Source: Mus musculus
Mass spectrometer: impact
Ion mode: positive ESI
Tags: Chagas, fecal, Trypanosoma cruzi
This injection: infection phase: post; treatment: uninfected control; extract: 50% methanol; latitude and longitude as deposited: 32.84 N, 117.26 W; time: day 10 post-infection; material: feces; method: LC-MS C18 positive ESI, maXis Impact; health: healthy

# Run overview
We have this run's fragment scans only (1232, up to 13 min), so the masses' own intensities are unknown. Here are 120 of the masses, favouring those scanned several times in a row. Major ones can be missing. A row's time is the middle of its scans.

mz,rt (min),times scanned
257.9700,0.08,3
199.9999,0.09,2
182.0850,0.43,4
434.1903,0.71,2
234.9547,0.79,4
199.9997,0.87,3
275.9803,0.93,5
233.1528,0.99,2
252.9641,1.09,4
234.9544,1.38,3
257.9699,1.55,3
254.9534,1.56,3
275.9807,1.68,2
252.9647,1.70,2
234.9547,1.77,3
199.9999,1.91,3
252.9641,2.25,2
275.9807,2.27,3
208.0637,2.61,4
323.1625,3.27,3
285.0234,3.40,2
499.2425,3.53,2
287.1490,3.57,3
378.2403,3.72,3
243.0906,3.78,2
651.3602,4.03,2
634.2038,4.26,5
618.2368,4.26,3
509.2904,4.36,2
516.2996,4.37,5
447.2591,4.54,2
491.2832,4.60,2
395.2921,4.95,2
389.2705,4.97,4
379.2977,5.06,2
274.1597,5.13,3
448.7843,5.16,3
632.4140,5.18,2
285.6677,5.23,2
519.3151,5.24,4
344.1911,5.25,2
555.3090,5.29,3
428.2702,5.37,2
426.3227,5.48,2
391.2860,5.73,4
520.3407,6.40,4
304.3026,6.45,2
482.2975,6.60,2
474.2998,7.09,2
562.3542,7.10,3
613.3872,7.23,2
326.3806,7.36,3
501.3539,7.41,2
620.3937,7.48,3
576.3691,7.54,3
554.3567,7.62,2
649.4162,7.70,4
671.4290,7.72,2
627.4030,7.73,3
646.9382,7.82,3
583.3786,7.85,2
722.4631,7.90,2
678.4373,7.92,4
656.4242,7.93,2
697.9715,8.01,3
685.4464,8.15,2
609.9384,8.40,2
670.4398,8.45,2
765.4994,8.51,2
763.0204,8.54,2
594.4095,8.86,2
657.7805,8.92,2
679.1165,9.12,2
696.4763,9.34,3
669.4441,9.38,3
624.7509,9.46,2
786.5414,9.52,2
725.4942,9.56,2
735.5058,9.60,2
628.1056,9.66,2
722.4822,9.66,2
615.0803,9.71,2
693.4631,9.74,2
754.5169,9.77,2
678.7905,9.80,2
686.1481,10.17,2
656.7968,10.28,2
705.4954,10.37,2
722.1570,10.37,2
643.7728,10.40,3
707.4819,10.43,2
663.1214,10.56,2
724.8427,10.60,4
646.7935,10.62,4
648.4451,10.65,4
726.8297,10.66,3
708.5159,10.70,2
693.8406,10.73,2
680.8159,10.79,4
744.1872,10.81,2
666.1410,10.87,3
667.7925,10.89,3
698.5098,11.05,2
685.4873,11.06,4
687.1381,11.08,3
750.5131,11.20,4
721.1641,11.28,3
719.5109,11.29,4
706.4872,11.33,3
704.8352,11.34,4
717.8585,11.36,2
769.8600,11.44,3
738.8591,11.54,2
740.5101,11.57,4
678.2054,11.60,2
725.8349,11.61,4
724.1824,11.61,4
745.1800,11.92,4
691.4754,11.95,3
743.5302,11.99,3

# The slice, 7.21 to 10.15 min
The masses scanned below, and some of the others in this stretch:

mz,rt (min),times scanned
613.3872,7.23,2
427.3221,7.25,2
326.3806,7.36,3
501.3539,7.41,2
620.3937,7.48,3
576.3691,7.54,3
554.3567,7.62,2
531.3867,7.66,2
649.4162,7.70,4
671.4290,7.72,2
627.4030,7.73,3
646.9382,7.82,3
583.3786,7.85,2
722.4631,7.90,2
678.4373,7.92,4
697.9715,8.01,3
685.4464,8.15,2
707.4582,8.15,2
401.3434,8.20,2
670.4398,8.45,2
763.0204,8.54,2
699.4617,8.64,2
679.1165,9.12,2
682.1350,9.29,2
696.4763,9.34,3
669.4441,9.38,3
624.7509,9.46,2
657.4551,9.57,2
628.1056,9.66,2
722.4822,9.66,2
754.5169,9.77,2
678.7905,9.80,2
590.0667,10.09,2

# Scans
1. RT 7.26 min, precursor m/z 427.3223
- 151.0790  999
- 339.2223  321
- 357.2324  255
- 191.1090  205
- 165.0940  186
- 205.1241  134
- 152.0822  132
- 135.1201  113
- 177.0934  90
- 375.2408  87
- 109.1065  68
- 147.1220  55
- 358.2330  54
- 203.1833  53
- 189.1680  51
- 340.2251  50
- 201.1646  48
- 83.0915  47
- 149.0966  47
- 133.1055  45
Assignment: Best ion formula, uncertain: C28H43O3+. Much of the strong signal is not assigned to this ion.

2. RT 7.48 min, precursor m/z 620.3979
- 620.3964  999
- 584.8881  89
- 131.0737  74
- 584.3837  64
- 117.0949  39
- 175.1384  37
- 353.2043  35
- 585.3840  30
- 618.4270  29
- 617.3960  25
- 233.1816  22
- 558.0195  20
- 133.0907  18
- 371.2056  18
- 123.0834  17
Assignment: Mass differences fit 2 H2O to 584.3837.

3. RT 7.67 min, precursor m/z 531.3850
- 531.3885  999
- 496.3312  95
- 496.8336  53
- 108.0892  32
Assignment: Best ion formula, uncertain: C27H56NaO8+. This ion alone may not settle the call.

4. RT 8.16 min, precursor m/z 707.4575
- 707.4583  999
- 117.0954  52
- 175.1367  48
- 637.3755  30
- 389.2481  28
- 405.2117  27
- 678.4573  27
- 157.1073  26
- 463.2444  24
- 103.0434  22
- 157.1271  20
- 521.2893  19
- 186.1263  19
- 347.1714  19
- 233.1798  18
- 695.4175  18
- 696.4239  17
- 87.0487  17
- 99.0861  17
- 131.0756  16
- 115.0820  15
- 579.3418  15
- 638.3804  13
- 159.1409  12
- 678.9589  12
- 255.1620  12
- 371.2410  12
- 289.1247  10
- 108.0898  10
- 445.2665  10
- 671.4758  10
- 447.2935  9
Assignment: Best ion formula, uncertain: C34H68NaO13+. A better scan would help confirm this.

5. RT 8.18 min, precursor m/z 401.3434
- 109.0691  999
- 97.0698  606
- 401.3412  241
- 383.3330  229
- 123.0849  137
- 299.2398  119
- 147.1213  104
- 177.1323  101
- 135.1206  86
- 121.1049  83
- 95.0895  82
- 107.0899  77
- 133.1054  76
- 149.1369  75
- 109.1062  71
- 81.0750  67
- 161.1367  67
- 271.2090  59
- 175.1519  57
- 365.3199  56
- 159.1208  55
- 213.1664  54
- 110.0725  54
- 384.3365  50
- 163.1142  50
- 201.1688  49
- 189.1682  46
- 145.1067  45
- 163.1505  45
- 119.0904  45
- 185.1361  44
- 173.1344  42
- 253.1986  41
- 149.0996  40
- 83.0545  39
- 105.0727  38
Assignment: Ion C27H45O2+, likely [M+H]+ of C27H44O2; structure open. Much of the strong signal is not assigned to this ion.

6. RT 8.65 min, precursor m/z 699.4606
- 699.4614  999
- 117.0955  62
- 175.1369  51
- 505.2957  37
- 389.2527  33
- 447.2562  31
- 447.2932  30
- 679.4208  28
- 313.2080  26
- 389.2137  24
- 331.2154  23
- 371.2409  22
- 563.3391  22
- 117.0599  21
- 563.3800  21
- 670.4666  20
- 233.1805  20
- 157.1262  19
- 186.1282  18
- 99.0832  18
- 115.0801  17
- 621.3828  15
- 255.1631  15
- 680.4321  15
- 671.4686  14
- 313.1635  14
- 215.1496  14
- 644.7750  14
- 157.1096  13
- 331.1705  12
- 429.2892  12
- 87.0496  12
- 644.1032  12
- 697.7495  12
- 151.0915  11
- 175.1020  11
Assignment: Mass differences fit CO to 671.4686.

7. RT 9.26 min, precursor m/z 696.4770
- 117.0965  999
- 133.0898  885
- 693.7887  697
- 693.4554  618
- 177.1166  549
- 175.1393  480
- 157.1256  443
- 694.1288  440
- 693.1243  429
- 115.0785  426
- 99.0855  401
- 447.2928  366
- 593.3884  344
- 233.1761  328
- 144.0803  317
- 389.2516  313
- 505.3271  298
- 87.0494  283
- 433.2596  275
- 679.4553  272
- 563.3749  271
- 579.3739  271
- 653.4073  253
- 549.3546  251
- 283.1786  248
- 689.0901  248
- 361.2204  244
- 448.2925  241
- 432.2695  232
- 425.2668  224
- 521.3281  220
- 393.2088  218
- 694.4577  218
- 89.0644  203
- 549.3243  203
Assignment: Mass differences fit NH3 to 679.4553.

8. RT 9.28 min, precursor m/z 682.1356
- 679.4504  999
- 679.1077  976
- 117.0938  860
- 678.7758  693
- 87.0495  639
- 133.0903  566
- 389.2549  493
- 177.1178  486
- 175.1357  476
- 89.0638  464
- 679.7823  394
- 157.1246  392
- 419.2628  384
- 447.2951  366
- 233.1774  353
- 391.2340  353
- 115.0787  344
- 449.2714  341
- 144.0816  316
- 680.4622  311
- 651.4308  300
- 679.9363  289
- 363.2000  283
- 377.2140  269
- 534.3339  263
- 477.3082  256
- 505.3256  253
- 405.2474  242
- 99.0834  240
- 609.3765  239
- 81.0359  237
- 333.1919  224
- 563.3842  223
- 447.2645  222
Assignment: No confident match or formula.

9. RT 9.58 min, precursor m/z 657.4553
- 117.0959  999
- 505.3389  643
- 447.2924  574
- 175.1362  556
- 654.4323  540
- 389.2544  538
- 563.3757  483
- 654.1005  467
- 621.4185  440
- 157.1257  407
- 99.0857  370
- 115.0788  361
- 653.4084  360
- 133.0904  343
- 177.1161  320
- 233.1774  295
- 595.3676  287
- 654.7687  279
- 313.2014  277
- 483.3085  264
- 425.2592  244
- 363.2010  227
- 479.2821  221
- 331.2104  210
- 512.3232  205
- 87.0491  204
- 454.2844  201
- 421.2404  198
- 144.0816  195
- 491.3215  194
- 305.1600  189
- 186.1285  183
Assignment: Best ion formula, uncertain: C34H66NaO10+. The call may need more than this one scan. Much of the strong signal is not assigned to this ion.

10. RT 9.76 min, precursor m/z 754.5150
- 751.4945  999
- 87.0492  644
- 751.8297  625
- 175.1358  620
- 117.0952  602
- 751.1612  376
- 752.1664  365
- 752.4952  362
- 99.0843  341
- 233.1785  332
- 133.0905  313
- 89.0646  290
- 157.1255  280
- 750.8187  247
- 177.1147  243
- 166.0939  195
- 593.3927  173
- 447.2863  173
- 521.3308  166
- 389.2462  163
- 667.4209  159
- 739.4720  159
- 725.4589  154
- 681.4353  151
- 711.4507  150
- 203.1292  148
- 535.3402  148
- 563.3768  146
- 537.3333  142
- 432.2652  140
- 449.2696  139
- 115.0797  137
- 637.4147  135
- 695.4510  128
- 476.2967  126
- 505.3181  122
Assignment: Mass differences fit C3H9N to 695.4510.

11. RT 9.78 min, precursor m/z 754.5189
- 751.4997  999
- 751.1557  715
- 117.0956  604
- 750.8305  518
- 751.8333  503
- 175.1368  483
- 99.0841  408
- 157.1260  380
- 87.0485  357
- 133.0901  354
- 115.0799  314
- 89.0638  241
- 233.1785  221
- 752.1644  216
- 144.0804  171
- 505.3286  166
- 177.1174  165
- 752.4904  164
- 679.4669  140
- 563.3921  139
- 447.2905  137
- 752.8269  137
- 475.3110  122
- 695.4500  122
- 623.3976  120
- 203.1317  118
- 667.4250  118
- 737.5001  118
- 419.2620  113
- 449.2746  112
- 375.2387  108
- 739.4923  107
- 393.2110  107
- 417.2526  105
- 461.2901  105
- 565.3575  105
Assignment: Mass differences fit NH3 to 737.5001, C3H9N to 695.4500.

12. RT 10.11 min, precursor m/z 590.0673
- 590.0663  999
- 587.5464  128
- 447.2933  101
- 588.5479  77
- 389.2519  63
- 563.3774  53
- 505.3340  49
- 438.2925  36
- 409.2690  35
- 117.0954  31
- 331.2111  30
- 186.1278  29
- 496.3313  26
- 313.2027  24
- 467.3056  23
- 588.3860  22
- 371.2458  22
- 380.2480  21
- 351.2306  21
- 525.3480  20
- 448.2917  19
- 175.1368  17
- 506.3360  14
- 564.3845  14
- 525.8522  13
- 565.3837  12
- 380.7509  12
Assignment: Likely inorganic or metal-containing ion. A better scan would help confirm this.

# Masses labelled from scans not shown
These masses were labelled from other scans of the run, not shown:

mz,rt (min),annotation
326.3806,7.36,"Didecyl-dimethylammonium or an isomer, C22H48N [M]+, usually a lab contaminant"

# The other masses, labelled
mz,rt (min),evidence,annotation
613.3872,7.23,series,"likely a PEG-type polymer or detergent, one of a series 44.026 Da apart in neutral mass"
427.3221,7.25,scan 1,tentatively C28H43O3+ (the spectrum may be mixed)
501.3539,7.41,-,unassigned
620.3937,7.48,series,"likely a PEG-type polymer or detergent, one of a series 44.026 Da apart in neutral mass"
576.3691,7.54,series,"likely a PEG-type polymer or detergent, one of a series 44.026 Da apart in neutral mass"
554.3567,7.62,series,"likely a PEG-type polymer or detergent, one of a series 44.026 Da apart in neutral mass"
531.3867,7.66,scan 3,tentatively C27H56NaO8+
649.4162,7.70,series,"likely a PEG-type polymer or detergent, one of a series 44.026 Da apart in neutral mass"
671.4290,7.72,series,"likely a PEG-type polymer or detergent, one of a series 44.026 Da apart in neutral mass"
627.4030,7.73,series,"likely a PEG-type polymer or detergent, one of a series 44.026 Da apart in neutral mass"
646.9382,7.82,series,"likely a PEG-type polymer or detergent, one of a series 44.026 Da apart in neutral mass"
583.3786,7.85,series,"likely a PEG-type polymer or detergent, one of a series 44.026 Da apart in neutral mass"
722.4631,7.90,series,"likely a PEG-type polymer or detergent, one of a series 44.026 Da apart in neutral mass"
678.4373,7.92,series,"likely a PEG-type polymer or detergent, one of a series 44.026 Da apart in neutral mass"
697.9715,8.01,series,"likely a PEG-type polymer or detergent, one of a series 44.026 Da apart in neutral mass"
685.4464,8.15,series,"likely a PEG-type polymer or detergent, one of a series 44.026 Da apart in neutral mass"
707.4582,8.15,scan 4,"tentatively C34H68NaO13+, in a PEG-type series, so probably a contaminant"
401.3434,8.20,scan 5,probably C27H44O2 [M+H]+ (the spectrum may be mixed)
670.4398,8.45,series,"likely a PEG-type polymer or detergent, one of a series 44.026 Da apart in neutral mass"
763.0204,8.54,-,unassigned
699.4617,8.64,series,"likely a PEG-type polymer or detergent, one of a series 44.026 Da apart in neutral mass"
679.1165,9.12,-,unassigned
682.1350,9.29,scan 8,unassigned
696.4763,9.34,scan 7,unassigned
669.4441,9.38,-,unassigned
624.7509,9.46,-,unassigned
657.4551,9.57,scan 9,"tentatively C34H66NaO10+ (the spectrum may be mixed), in a PEG-type series, so probably a contaminant"
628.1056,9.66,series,"likely a PEG-type polymer or detergent, one of a series 44.026 Da apart in neutral mass"
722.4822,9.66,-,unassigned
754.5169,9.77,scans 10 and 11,unassigned
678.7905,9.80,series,"likely a PEG-type polymer or detergent, one of a series 44.026 Da apart in neutral mass"
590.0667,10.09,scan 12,probably an inorganic or metal-containing ion